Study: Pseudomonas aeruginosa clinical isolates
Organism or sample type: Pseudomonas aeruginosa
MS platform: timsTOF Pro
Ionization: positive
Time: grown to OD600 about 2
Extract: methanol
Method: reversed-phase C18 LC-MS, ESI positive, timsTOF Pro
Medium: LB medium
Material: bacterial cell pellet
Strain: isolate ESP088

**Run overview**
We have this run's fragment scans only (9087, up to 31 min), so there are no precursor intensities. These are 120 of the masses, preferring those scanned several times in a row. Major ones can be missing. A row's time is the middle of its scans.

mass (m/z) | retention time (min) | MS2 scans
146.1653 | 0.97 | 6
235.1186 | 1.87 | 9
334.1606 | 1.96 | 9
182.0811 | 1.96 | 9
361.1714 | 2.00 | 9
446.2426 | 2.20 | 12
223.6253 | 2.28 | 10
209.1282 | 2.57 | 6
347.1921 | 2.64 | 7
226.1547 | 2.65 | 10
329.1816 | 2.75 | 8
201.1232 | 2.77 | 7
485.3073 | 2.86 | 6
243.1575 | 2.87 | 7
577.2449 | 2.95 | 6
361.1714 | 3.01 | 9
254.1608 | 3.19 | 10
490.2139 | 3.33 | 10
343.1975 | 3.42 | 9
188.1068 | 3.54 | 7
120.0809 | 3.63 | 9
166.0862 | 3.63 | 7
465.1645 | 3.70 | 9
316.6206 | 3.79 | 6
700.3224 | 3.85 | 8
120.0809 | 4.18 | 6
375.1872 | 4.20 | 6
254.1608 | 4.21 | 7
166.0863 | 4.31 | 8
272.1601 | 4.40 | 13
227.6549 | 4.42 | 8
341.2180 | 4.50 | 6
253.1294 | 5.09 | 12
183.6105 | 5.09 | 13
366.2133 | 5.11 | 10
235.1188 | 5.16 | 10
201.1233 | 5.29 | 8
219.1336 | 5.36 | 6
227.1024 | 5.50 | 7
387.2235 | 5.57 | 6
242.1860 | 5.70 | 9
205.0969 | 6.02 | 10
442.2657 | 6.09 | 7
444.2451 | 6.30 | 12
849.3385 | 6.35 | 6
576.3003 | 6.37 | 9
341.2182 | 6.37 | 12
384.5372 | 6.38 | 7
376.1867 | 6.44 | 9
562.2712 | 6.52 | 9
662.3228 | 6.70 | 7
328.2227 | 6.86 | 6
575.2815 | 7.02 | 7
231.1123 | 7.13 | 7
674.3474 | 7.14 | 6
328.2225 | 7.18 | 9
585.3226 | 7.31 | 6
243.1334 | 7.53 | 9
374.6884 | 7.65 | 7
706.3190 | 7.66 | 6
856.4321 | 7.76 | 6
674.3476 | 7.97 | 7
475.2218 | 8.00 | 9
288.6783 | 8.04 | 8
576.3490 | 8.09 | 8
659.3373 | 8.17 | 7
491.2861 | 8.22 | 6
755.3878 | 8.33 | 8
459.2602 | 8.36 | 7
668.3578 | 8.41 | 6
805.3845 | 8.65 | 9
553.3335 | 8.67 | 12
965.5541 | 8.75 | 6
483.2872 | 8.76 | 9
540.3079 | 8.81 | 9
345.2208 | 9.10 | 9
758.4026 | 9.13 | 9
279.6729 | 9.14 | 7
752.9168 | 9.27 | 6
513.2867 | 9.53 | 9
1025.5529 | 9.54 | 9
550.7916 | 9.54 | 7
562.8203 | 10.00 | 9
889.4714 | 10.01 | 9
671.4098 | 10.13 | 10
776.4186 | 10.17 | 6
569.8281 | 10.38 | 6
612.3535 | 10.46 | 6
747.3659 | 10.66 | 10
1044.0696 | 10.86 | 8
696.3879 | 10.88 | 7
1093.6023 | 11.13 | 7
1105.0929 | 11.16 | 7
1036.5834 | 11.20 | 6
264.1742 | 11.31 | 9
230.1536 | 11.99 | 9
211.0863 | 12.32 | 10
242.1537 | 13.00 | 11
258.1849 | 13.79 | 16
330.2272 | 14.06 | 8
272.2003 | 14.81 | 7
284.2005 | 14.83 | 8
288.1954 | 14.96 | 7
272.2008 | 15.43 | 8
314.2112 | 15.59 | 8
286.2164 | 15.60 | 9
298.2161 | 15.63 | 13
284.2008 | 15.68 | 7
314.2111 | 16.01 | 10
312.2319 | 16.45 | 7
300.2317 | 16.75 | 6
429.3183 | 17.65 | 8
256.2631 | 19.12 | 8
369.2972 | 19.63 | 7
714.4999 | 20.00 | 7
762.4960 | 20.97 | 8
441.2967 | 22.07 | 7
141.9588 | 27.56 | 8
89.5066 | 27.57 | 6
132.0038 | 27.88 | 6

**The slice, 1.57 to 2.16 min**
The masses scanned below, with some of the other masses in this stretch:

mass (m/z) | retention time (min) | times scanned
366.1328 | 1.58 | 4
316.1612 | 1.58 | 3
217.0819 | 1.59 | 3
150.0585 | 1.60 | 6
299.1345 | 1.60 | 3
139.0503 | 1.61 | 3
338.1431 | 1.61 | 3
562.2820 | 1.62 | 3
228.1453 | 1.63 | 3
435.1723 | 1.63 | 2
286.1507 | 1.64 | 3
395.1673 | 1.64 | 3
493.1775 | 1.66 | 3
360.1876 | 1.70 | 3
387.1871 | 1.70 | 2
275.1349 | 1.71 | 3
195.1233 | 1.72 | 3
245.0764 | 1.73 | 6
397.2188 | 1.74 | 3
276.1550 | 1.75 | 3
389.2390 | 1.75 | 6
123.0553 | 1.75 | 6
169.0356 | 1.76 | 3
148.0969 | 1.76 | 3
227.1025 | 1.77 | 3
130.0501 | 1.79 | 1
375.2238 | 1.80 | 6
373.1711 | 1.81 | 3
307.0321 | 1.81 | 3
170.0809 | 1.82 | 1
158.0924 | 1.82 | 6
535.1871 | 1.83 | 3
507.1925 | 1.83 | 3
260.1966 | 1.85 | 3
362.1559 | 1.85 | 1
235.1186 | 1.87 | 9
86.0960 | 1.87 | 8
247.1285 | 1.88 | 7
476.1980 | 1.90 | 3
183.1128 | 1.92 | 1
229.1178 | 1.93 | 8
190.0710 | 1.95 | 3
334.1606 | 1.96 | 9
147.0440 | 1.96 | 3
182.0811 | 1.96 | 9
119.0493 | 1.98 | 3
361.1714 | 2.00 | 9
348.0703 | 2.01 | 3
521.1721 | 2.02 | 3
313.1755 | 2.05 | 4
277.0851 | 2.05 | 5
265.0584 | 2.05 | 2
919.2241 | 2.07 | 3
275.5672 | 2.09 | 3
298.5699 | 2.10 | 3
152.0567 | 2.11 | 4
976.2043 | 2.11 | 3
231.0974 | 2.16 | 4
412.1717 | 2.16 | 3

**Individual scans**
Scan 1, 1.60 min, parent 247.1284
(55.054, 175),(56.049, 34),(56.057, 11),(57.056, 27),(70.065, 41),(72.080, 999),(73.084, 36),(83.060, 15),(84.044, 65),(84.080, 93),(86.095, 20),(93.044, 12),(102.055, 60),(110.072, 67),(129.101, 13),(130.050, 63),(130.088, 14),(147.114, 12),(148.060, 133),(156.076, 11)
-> Neutral formula C10H18N2O5 ([M+H]+); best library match Val-Glu, SMILES CC(C)C(N)C(=O)NC(CCC(=O)O)C(=O)O. (Organic acids and derivatives > Carboxylic acids and derivatives).
Peak formulas, by exact mass:
55.054: C4H7+
72.080: C4H10N+ valine immonium
84.044: C4H6NO+
102.055: C4H8NO2+
130.050: C5H8NO3+
148.060: C5H10NO4+ (loss of C5H9NO)

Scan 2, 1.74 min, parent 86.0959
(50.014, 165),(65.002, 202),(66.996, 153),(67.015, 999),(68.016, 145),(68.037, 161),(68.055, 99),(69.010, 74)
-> Ion formula C5H12N+; adduct and structure open. A better scan would help confirm this. Much of the strong signal is not assigned to this ion.

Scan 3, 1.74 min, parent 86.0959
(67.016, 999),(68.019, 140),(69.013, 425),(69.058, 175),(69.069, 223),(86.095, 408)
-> Ion formula C5H12N+; adduct and structure open. A better scan would help confirm this. Much of the strong signal is not assigned to this ion.

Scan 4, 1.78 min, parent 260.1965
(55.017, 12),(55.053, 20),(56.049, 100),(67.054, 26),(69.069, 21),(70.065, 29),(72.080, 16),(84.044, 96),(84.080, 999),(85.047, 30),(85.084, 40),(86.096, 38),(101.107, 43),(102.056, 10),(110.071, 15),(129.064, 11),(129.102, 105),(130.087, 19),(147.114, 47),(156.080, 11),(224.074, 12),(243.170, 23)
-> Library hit: H-Lys-Leu-OH; C12H25N3O3; [M+H]+; O=C(NC(CC(C)C)C(=O)O)C(N)CCCCN. Ambiguous: Lysyl-Isoleucine (CCC(C)C(NC(=O)C(N)CCCCN)C(=O)O) fits too.
Peak formulas, by exact mass:
56.049: C3H6N+
67.054: C5H7+
84.080: C5H10N+
86.096: C5H12N+
101.107: C5H13N2+
129.102: C6H13N2O+
130.087: C6H12NO2+
147.114: C6H15N2O2+
243.170: C12H23N2O3+ (loss of NH3)

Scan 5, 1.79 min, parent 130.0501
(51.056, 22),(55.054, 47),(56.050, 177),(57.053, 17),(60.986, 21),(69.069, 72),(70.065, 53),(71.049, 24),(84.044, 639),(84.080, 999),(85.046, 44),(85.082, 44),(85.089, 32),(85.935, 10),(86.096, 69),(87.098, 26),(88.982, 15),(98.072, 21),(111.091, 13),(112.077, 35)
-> Ion formula C5H8NO3+; adduct and structure open. Much of the strong signal is not assigned to this ion.

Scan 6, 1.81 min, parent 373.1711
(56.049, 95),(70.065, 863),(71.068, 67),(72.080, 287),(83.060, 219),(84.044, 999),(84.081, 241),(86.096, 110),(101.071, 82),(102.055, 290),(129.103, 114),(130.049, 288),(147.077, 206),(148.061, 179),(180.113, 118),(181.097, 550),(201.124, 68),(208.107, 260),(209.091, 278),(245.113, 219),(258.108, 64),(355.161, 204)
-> [M+H]+ of C15H24N4O7; a weak lead is Gln-Pro-Glu, NC(=O)CCC(N)C(=O)N1CCCC1C(=O)NC(CCC(=O)O)C(=O)O or something close to it.
Ranked candidates for C15H24N4O7 [M+H]+:
0.37 Gln-Pro-Glu, NC(=O)CCC(N)C(=O)N1CCCC1C(=O)NC(CCC(=O)O)C(=O)O
0.63 something else
Peak formulas, by exact mass:
56.049: C3H6N+
70.065: C4H8N+
72.080: C4H10N+
83.060: C4H7N2+
84.044: C4H6NO+
84.081: C5H10N+
86.096: C5H12N+
101.071: C4H9N2O+
102.055: C4H8NO2+
129.103: C6H13N2O+
130.049: C5H8NO3+
147.077: C5H11N2O3+
148.061: C5H10NO4+
180.113: C9H14N3O+
181.097: C9H13N2O2+
201.124: C9H17N2O3+
209.091: C10H13N2O3+
245.113: C10H17N2O5+
258.108: C10H16N3O5+
355.161: C15H23N4O6+ (loss of H2O)

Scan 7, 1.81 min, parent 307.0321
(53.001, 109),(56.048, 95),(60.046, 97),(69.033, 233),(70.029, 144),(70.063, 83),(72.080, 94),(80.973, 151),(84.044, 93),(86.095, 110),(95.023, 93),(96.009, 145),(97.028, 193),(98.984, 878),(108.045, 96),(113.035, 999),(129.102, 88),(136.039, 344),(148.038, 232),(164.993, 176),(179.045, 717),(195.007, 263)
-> Likely formula C9H11N2O8P ([M+H]+, ion C9H12N2O8P+).
Peak formulas, by exact mass:
69.033: C4H5O+
70.029: C3H4NO+
80.973: H2O3P+
84.044: C4H6NO+
97.028: C5H5O2+
98.984: H4O4P+
108.045: C6H6NO+
113.035: C4H5N2O2+
136.039: C7H6NO2+
179.045: C8H7N2O3+
195.007: C8H6NO3P+•

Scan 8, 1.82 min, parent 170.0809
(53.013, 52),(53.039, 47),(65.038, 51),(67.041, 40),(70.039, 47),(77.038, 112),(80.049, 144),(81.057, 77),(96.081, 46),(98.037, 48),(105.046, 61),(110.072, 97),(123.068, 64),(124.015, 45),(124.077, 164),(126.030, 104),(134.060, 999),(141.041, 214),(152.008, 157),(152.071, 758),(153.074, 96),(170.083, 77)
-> Likely formula C8H11NO3 ([M+H]+, ion C8H12NO3+).
Ranked candidates for C8H11NO3 [M+H]+:
0.49 pyridoxine, Cc1ncc(CO)c(CO)c1O
0.08 5,6-bis(hydroxymethyl)-2-methylpyridin-3-ol, Cc1nc(CO)c(CO)cc1O
0.04 2,5-bis(hydroxymethyl)-4-methylpyridin-3-ol, Cc1c(CO)cnc(CO)c1O
0.04 3,5-bis(hydroxymethyl)-6-methyl-1H-pyridin-2-one, Cc1[nH]c(=O)c(CO)cc1CO
0.04 [4,5-bis(hydroxymethyl)-3-pyridinyl]methanol, OCc1cncc(CO)c1CO
0.31 something else
Peak formulas, by exact mass:
53.039: C4H5+
65.038: C5H5+
77.038: C6H5+ (loss of C2H7NO3)
80.049: C5H6N+ (loss of C3H6O3)
96.081: C6H10N+ (loss of C2H2O3)
126.030: C6H6O3+•
134.060: C8H8NO+ (loss of 2 H2O)
141.041: C6H7NO3+•
152.071: C8H10NO2+ (loss of H2O)
170.083: precursor

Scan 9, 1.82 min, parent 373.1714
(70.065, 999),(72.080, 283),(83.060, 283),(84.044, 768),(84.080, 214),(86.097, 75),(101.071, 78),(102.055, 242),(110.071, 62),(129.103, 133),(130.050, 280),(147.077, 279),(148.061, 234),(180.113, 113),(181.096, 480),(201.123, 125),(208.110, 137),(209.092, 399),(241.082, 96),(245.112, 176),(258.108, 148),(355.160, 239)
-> [M+H]+ of C15H24N4O7; a weak lead is Gln-Pro-Glu, NC(=O)CCC(N)C(=O)N1CCCC1C(=O)NC(CCC(=O)O)C(=O)O or something close to it.
Ranked candidates for C15H24N4O7 [M+H]+:
0.37 Gln-Pro-Glu, NC(=O)CCC(N)C(=O)N1CCCC1C(=O)NC(CCC(=O)O)C(=O)O
0.63 something else
Peak formulas, by exact mass:
70.065: C4H8N+
72.080: C4H10N+
83.060: C4H7N2+
84.044: C4H6NO+
84.080: C5H10N+
86.097: C5H12N+
101.071: C4H9N2O+
102.055: C4H8NO2+
110.071: C5H8N3+
129.103: C6H13N2O+
130.050: C5H8NO3+
147.077: C5H11N2O3+
148.061: C5H10NO4+
180.113: C9H14N3O+
181.096: C9H13N2O2+
201.123: C9H17N2O3+
208.110: C12H16O3+•
209.092: C10H13N2O3+
241.082: C10H13N2O5+
245.112: C10H17N2O5+
258.108: C10H16N3O5+
355.160: C15H23N4O6+ (loss of H2O)

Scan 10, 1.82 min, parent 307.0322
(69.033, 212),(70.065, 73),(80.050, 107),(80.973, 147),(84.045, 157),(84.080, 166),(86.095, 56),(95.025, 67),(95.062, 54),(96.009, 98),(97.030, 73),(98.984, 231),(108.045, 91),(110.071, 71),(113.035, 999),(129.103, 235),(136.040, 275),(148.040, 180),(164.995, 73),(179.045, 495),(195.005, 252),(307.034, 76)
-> Likely formula C9H11N2O8P ([M+H]+, ion C9H12N2O8P+).
Peak formulas, by exact mass:
69.033: C4H5O+
70.065: C4H8N+
80.050: C5H6N+
80.973: H2O3P+
84.045: C4H6NO+
84.080: C5H10N+
95.025: C4H3N2O+
96.009: C4H2NO2+
98.984: H4O4P+
108.045: C6H6NO+
113.035: C4H5N2O2+
136.040: C7H6NO2+
148.040: C8H6NO2+
164.995: C4H6O5P+
179.045: C8H7N2O3+
195.005: C5H8O6P+
307.034: precursor

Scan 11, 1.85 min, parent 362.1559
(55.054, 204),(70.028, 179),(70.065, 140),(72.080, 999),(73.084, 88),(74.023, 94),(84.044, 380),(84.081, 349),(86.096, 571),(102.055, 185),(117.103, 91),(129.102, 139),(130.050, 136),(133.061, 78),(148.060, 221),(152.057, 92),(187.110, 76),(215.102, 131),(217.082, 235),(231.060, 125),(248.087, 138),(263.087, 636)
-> [M+H]+ of C14H23N3O8; a weak lead is Val-Asp-Glu, CC(C)C(N)C(=O)NC(CC(=O)O)C(=O)NC(CCC(=O)O)C(=O)O or something close to it.
Ranked candidates for C14H23N3O8 [M+H]+:
0.26 Val-Asp-Glu, CC(C)C(N)C(=O)NC(CC(=O)O)C(=O)NC(CCC(=O)O)C(=O)O
0.04 CC(C)C(N)C(=O)NC(CC(=O)NC(CCC(=O)O)C(=O)O)C(=O)O (in silico)
0.70 something else
Peak formulas, by exact mass:
55.054: C4H7+
70.028: C3H4NO+
70.065: C4H8N+
72.080: C4H10N+
74.023: C2H4NO2+
84.044: C4H6NO+
84.081: C5H10N+
86.096: C5H12N+
102.055: C4H8NO2+
117.103: C5H13N2O+
129.102: C6H13N2O+
130.050: C5H8NO3+
133.061: C4H9N2O3+
148.060: C5H10NO4+
215.102: C9H15N2O4+
217.082: C8H13N2O5+
231.060: C8H11N2O6+
248.087: C8H14N3O6+
263.087: C9H15N2O7+ (loss of C5H9NO)

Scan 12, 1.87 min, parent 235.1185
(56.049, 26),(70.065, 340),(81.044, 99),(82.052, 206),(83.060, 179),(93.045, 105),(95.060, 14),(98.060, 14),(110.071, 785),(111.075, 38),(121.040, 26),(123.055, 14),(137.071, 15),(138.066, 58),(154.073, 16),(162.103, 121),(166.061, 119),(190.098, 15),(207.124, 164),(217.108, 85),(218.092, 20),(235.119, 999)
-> Putatively Cyclo(his-pro) (C11H14N4O2, [M+H]+): O=C1NC(Cc2cnc[nH]2)C(=O)N2CCCC12. (Organic acids and derivatives / Carboxylic acids and derivatives).
Peak formulas, by exact mass:
56.049: C3H6N+
70.065: C4H8N+
81.044: C4H5N2+
83.060: C4H7N2+
93.045: C5H5N2+
95.060: C5H7N2+
98.060: C5H8NO+
110.071: C5H8N3+
121.040: C6H5N2O+
123.055: C6H7N2O+
137.071: C7H9N2O+ (loss of C4H6N2O)
138.066: C6H8N3O+ (loss of C5H7NO)
162.103: C9H12N3+ (loss of C2H3NO2)
166.061: C7H8N3O2+ (loss of C4H7N)
190.098: C10H12N3O+ (loss of CH3NO)
207.124: C10H15N4O+ (loss of CO)
217.108: C11H13N4O+ (loss of H2O)
235.119: precursor

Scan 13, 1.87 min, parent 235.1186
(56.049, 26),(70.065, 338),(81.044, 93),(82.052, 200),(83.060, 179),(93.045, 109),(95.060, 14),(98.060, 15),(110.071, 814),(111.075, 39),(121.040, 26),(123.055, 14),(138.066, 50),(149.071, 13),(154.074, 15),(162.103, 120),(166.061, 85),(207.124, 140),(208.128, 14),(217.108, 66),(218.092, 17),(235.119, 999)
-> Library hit: Cyclo(his-pro); C11H14N4O2; [M+H]+; O=C1NC(Cc2cnc[nH]2)C(=O)N2CCCC12. Regioisomers cannot be ruled out by MS2. (Carboxylic acids and derivatives).
Peak formulas, by exact mass:
56.049: C3H6N+
70.065: C4H8N+
81.044: C4H5N2+
83.060: C4H7N2+
93.045: C5H5N2+
95.060: C5H7N2+
98.060: C5H8NO+
110.071: C5H8N3+
121.040: C6H5N2O+
123.055: C6H7N2O+
138.066: C6H8N3O+ (loss of C5H7NO)
149.071: C8H9N2O+ (loss of C3H6N2O)
162.103: C9H12N3+ (loss of C2H3NO2)
166.061: C7H8N3O2+ (loss of C4H7N)
207.124: C10H15N4O+ (loss of CO)
217.108: C11H13N4O+ (loss of H2O)
235.119: precursor

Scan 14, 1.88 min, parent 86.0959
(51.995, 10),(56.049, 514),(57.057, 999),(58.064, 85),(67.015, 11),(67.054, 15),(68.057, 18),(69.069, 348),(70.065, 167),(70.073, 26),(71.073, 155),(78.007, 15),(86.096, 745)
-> Ion formula C5H12N+; adduct and structure open. May be an in-source fragment.
Peak formulas, by exact mass:
56.049: C3H6N+ (loss of C2H6)
58.064: C3H8N+ (loss of C2H4)
69.069: C5H9+ (loss of NH3)
70.065: C4H8N+ (loss of CH4)
86.096: precursor

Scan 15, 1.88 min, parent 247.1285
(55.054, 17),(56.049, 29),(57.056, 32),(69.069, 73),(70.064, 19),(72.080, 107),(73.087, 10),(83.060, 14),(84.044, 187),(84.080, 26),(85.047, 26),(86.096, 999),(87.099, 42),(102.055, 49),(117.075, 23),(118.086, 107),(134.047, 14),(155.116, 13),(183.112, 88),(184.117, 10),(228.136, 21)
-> Likely formula C10H18N2O5 ([M+H]+, ion C10H19N2O5+). Likely class: Carboxylic acids and derivatives.
Ranked candidates for C10H18N2O5 [M+H]+:
0.14 Ile-Asp, CCC(C)C(N)C(=O)NC(CC(=O)O)C(=O)O
0.12 Leu-Asp, CC(C)CC(N)C(=O)NC(CC(=O)O)C(=O)O
0.03 Asp-Ile, CCC(C)C(NC(=O)C(N)CC(=O)O)C(=O)O
0.71 something else
Peak formulas, by exact mass:
69.069: C5H9+
72.080: C4H10N+
84.044: C4H6NO+
86.096: C5H12N+
102.055: C4H8NO2+
118.086: C5H12NO2+
183.112: C9H15N2O2+ (loss of CH2O2 + H2O)

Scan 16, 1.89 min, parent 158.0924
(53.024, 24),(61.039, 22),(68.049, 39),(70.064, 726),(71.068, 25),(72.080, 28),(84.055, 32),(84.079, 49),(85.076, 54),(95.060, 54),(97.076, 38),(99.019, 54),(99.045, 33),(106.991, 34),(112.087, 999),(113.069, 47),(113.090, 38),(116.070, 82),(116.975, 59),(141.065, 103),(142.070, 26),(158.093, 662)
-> Likely formula C6H11N3O2 ([M+H]+, ion C6H12N3O2+). Likely class: Carboxylic acids and derivatives.
Ranked candidates for C6H11N3O2 [M+H]+:
0.30 2-amino-5-(cyanoamino)pentanoic acid, N#CNCCCC(N)C(=O)O
0.23 NC1=NCCCC(C(=O)O)N1
0.04 2-amino-2-(propyliminomethylimino)acetic acid, CCCN=CN=C(N)C(=O)O
0.43 something else
Peak formulas, by exact mass:
70.064: C4H8N+ (loss of C2H4N2O2)
85.076: C4H9N2+ (loss of C2H3NO2)
95.060: C5H7N2+ (loss of CH5NO2)
99.019: C3H3N2O2+ (loss of C3H9N)
112.087: C5H10N3+ (loss of CH2O2)
116.070: C5H10NO2+ (loss of CH2N2)
141.065: C6H9N2O2+ (loss of NH3)
158.093: precursor

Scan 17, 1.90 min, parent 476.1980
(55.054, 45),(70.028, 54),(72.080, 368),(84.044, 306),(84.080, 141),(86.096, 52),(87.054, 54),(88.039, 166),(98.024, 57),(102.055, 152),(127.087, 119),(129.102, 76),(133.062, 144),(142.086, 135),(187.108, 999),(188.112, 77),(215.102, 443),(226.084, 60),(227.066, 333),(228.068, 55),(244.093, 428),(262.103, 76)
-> Likely formula C18H29N5O10 ([M+H]+, ion C18H30N5O10+).
Ranked candidates for C18H29N5O10 [M+H]+:
0.20 CC(C)C(NC(=O)C(N)CC(=O)O)C(=O)NC(CCC(=O)O)C(=O)NC(CC(N)=O)C(=O)O (in silico)
0.80 something else
Peak formulas, by exact mass:
55.054: C4H7+
70.028: C3H4NO+
72.080: C4H10N+
84.044: C4H6NO+
84.080: C5H10N+
86.096: C5H12N+
88.039: C3H6NO2+
98.024: C4H4NO2+
102.055: C4H8NO2+
127.087: C6H11N2O+
129.102: C6H13N2O+
133.062: C4H9N2O3+
142.086: C7H12NO2+
187.108: C8H15N2O3+
215.102: C9H15N2O4+
227.066: C9H11N2O5+
244.093: C9H14N3O5+
262.103: C9H16N3O6+

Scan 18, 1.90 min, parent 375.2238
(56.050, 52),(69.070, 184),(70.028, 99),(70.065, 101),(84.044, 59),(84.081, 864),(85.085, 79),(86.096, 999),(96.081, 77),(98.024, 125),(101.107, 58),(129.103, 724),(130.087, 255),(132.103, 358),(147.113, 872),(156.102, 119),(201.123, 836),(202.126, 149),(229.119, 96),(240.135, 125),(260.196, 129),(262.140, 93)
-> Likely formula C16H30N4O6 ([M+H]+, ion C16H31N4O6+).
Ranked candidates for C16H30N4O6 [M+H]+:
0.43 aspartylisoleucyllysine, CCC(C)C(NC(=O)C(N)CC(=O)O)C(=O)NC(CCCCN)C(=O)O
0.57 something else
Peak formulas, by exact mass:
56.050: C3H6N+
69.070: C5H9+
70.065: C4H8N+
84.044: C4H6NO+
84.081: C5H10N+
86.096: C5H12N+
96.081: C6H10N+
98.024: C4H4NO2+
101.107: C5H13N2+
129.103: C6H13N2O+
130.087: C6H12NO2+
132.103: C6H14NO2+
147.113: C6H15N2O2+
156.102: C8H14NO2+
201.123: C9H17N2O3+
229.119: C10H17N2O4+
240.135: C11H18N3O3+
260.196: C12H26N3O3+
262.140: C10H20N3O5+

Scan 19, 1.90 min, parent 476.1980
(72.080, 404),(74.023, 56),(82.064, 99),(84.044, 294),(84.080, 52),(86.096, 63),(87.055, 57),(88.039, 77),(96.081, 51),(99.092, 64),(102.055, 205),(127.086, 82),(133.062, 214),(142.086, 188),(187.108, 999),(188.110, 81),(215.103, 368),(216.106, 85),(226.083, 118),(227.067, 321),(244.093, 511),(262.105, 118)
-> Likely formula C18H29N5O10 ([M+H]+, ion C18H30N5O10+). Likely class: Polypeptides.
Ranked candidates for C18H29N5O10 [M+H]+:
0.20 CC(C)C(NC(=O)C(N)CC(=O)O)C(=O)NC(CCC(=O)O)C(=O)NC(CC(N)=O)C(=O)O (in silico)
0.80 something else
Peak formulas, by exact mass:
72.080: C4H10N+
74.023: C2H4NO2+
82.064: C5H8N+
84.044: C4H6NO+
84.080: C5H10N+
86.096: C5H12N+
87.055: C3H7N2O+
88.039: C3H6NO2+
96.081: C6H10N+
99.092: C5H11N2+
102.055: C4H8NO2+
127.086: C6H11N2O+
142.086: C7H12NO2+
187.108: C8H15N2O3+
215.103: C9H15N2O4+
226.083: C9H12N3O4+
227.067: C9H11N2O5+
244.093: C9H14N3O5+

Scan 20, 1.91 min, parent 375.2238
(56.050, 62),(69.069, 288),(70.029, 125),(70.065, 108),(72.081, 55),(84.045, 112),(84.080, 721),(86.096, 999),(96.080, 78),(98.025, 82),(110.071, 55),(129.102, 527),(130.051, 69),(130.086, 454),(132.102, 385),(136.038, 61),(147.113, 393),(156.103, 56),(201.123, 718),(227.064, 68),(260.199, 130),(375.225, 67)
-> Likely formula C16H30N4O6 ([M+H]+, ion C16H31N4O6+).
Ranked candidates for C16H30N4O6 [M+H]+:
0.43 aspartylisoleucyllysine, CCC(C)C(NC(=O)C(N)CC(=O)O)C(=O)NC(CCCCN)C(=O)O
0.57 something else
Peak formulas, by exact mass:
56.050: C3H6N+
69.069: C5H9+
70.029: C3H4NO+
70.065: C4H8N+
72.081: C4H10N+
84.045: C4H6NO+
84.080: C5H10N+
86.096: C5H12N+
110.071: C5H8N3+
129.102: C6H13N2O+
130.086: C6H12NO2+
132.102: C6H14NO2+
147.113: C6H15N2O2+
201.123: C9H17N2O3+
375.225: precursor

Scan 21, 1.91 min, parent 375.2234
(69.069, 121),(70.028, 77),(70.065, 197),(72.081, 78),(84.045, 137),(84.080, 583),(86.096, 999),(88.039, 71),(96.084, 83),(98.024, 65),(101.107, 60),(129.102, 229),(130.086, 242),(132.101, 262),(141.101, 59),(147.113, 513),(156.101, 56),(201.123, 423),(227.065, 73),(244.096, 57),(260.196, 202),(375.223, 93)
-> Likely formula C16H30N4O6 ([M+H]+, ion C16H31N4O6+).
Ranked candidates for C16H30N4O6 [M+H]+:
0.43 aspartylisoleucyllysine, CCC(C)C(NC(=O)C(N)CC(=O)O)C(=O)NC(CCCCN)C(=O)O
0.57 something else
Peak formulas, by exact mass:
69.069: C5H9+
70.028: C3H4NO+
70.065: C4H8N+
72.081: C4H10N+
84.045: C4H6NO+
84.080: C5H10N+
86.096: C5H12N+
88.039: C3H6NO2+
98.024: C4H4NO2+
101.107: C5H13N2+
129.102: C6H13N2O+
130.086: C6H12NO2+
132.101: C6H14NO2+
147.113: C6H15N2O2+
201.123: C9H17N2O3+
260.196: C12H26N3O3+
375.223: precursor

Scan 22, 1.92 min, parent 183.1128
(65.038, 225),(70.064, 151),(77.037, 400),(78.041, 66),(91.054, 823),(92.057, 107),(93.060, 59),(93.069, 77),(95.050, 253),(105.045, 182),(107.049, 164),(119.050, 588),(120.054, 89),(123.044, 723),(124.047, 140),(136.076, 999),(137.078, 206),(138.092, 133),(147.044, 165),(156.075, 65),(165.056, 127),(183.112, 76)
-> Ion formula C9H15N2O2+; adduct and structure open.
Peak formulas, by exact mass:
65.038: C5H5+
91.054: C7H7+ (loss of C2H8N2O2)
93.069: C7H9+ (loss of C2H6N2O2)
95.050: C6H7O+ (loss of C3H8N2O)
105.045: C6H5N2+
107.049: C7H7O+ (loss of C2H8N2O)
119.050: C8H7O+
123.044: C7H7O2+ (loss of C2H8N2)
136.076: C8H10NO+ (loss of CH5NO)
138.092: C8H12NO+ (loss of CH3NO)
183.112: precursor

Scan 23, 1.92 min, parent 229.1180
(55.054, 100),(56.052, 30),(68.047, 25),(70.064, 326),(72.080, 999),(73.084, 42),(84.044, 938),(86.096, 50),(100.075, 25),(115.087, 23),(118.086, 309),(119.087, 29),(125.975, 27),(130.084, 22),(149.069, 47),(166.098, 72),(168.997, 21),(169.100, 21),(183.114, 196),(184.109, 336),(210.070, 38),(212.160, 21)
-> Ion formula C10H17N2O4+; adduct and structure open.
Ranked candidates for C10H16N2O4 [M+H]+:
0.29 Pyroglutamylvaline, CC(C)C(NC(=O)C1CCC(=O)N1)C(=O)O
0.07 3-(3,6-dioxo-5-propan-2-ylpiperazin-2-yl)propanoic acid, CC(C)C1NC(=O)C(CCC(=O)O)NC1=O
0.64 something else
Peak formulas, by exact mass:
55.054: C4H7+
70.064: C4H8N+
72.080: C4H10N+
84.044: C4H6NO+
86.096: C5H12N+
118.086: C5H12NO2+

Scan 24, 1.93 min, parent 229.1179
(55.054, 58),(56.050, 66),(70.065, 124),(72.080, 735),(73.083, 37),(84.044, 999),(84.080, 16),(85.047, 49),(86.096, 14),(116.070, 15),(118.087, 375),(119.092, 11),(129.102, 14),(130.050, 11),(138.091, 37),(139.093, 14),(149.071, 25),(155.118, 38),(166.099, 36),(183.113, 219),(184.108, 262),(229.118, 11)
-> Ion formula C10H17N2O4+; adduct and structure open. Likely class: Carboxylic acids and derivatives.
Ranked candidates for C10H16N2O4 [M+H]+:
0.29 Pyroglutamylvaline, CC(C)C(NC(=O)C1CCC(=O)N1)C(=O)O
0.07 3-(3,6-dioxo-5-propan-2-ylpiperazin-2-yl)propanoic acid, CC(C)C1NC(=O)C(CCC(=O)O)NC1=O
0.64 something else
Peak formulas, by exact mass:
55.054: C4H7+
56.050: C3H6N+
70.065: C4H8N+
72.080: C4H10N+
84.044: C4H6NO+
118.087: C5H12NO2+
183.113: C9H15N2O2+ (loss of CH2O2)
229.118: precursor

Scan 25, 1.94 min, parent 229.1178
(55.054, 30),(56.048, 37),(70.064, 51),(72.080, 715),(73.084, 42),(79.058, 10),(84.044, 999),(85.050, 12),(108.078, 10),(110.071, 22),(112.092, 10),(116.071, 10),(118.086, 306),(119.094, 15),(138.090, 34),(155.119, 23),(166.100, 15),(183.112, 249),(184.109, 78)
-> Ion formula C10H17N2O4+; adduct and structure open. Likely class: Carboxylic acids and derivatives.
Ranked candidates for C10H16N2O4 [M+H]+:
0.29 Pyroglutamylvaline, CC(C)C(NC(=O)C1CCC(=O)N1)C(=O)O
0.07 3-(3,6-dioxo-5-propan-2-ylpiperazin-2-yl)propanoic acid, CC(C)C1NC(=O)C(CCC(=O)O)NC1=O
0.64 something else
Peak formulas, by exact mass:
72.080: C4H10N+
84.044: C4H6NO+
118.086: C5H12NO2+

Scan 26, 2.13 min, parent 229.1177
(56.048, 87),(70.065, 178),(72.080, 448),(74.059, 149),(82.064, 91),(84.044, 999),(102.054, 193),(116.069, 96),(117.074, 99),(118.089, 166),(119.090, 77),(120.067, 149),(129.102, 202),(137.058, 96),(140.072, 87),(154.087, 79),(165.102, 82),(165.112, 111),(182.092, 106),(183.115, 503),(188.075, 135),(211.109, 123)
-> [M+H]+ of C10H16N2O4; a weak lead is Pyroglutamylvaline, CC(C)C(NC(=O)C1CCC(=O)N1)C(=O)O or something close to it.
Peak formulas, by exact mass:
70.065: C4H8N+
72.080: C4H10N+
82.064: C5H8N+
84.044: C4H6NO+
129.102: C6H13N2O+
154.087: C8H12NO2+ (loss of C2H5NO2)
165.102: C9H13N2O+ (loss of CH2O2 + H2O)

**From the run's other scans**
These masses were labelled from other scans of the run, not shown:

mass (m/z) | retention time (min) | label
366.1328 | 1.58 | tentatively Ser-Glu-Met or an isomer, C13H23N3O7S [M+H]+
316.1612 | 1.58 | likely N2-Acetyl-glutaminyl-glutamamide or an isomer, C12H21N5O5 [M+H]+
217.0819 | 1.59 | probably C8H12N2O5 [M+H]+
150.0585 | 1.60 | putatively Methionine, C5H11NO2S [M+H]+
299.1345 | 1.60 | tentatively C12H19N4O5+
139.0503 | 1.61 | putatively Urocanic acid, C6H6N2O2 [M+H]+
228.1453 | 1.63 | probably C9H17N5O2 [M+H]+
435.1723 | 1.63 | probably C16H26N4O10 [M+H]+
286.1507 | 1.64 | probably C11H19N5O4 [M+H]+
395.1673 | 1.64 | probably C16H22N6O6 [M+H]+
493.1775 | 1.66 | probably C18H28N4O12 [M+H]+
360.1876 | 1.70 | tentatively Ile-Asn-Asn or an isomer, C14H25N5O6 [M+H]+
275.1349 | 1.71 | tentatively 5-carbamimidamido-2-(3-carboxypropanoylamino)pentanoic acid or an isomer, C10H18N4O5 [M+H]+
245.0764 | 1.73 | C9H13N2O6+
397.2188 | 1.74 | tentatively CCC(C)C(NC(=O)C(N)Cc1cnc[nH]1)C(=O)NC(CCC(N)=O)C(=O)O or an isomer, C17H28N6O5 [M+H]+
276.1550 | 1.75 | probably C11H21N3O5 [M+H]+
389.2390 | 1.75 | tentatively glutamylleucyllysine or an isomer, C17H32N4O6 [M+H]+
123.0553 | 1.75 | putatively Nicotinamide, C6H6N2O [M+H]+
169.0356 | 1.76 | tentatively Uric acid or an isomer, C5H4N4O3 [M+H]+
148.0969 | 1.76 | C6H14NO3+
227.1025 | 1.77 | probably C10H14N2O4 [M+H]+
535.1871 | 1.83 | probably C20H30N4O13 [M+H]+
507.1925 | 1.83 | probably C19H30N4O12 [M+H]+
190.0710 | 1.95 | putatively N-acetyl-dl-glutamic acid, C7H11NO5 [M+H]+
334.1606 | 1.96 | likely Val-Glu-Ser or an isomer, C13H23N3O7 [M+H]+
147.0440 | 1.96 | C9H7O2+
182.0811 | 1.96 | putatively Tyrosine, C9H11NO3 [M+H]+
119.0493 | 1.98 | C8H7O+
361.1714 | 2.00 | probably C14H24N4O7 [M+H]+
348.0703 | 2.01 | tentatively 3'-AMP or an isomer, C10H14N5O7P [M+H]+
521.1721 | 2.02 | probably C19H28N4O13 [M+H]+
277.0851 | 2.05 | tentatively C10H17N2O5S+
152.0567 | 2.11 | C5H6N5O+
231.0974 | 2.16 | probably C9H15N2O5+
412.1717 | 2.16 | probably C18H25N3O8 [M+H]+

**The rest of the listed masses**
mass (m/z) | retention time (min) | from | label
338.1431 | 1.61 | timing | probably [M+Na]+ of the molecule that gives 316.1612 (likely N2-Acetyl-glutaminyl-glutamamide or an isomer)
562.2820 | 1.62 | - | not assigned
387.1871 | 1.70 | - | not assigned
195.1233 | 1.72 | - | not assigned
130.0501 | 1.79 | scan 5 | probably C5H8NO3+ (the spectrum may be mixed)
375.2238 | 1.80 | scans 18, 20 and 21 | probably C16H30N4O6 [M+H]+
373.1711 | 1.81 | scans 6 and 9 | tentatively Gln-Pro-Glu or an isomer, C15H24N4O7 [M+H]+
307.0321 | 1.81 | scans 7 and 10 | probably C9H11N2O8P [M+H]+
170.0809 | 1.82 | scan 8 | probably C8H11NO3 [M+H]+
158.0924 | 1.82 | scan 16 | probably C6H11N3O2 [M+H]+
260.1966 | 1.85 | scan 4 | putatively H-Lys-Leu-OH or an isomer, C12H25N3O3 [M+H]+
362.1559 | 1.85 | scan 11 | tentatively Val-Asp-Glu or an isomer, C14H23N3O8 [M+H]+
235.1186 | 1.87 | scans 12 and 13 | putatively Cyclo(his-pro), C11H14N4O2 [M+H]+
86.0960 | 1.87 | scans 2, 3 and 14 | probably C5H12N+ (the spectrum may be mixed)
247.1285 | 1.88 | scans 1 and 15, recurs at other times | putatively Val-Glu, C10H18N2O5 [M+H]+ (perhaps background, or a peak's tail)
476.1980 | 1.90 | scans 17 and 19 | probably C18H29N5O10 [M+H]+
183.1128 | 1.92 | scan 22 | C9H15N2O2+
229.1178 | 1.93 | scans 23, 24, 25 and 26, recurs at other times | tentatively Pyroglutamylvaline or an isomer, C10H16N2O4 [M+H]+ (perhaps background, or a peak's tail)
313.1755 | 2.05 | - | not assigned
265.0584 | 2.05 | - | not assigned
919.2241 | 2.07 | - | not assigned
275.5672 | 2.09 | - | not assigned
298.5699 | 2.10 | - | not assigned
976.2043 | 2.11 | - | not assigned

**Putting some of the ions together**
- At 1.58 min, 2 masses probably come from one molecule, likely N2-Acetyl-glutaminyl-glutamamide or an isomer (C12H21N5O5): 316.1612 [M+H]+ and 338.1431 [M+Na]+.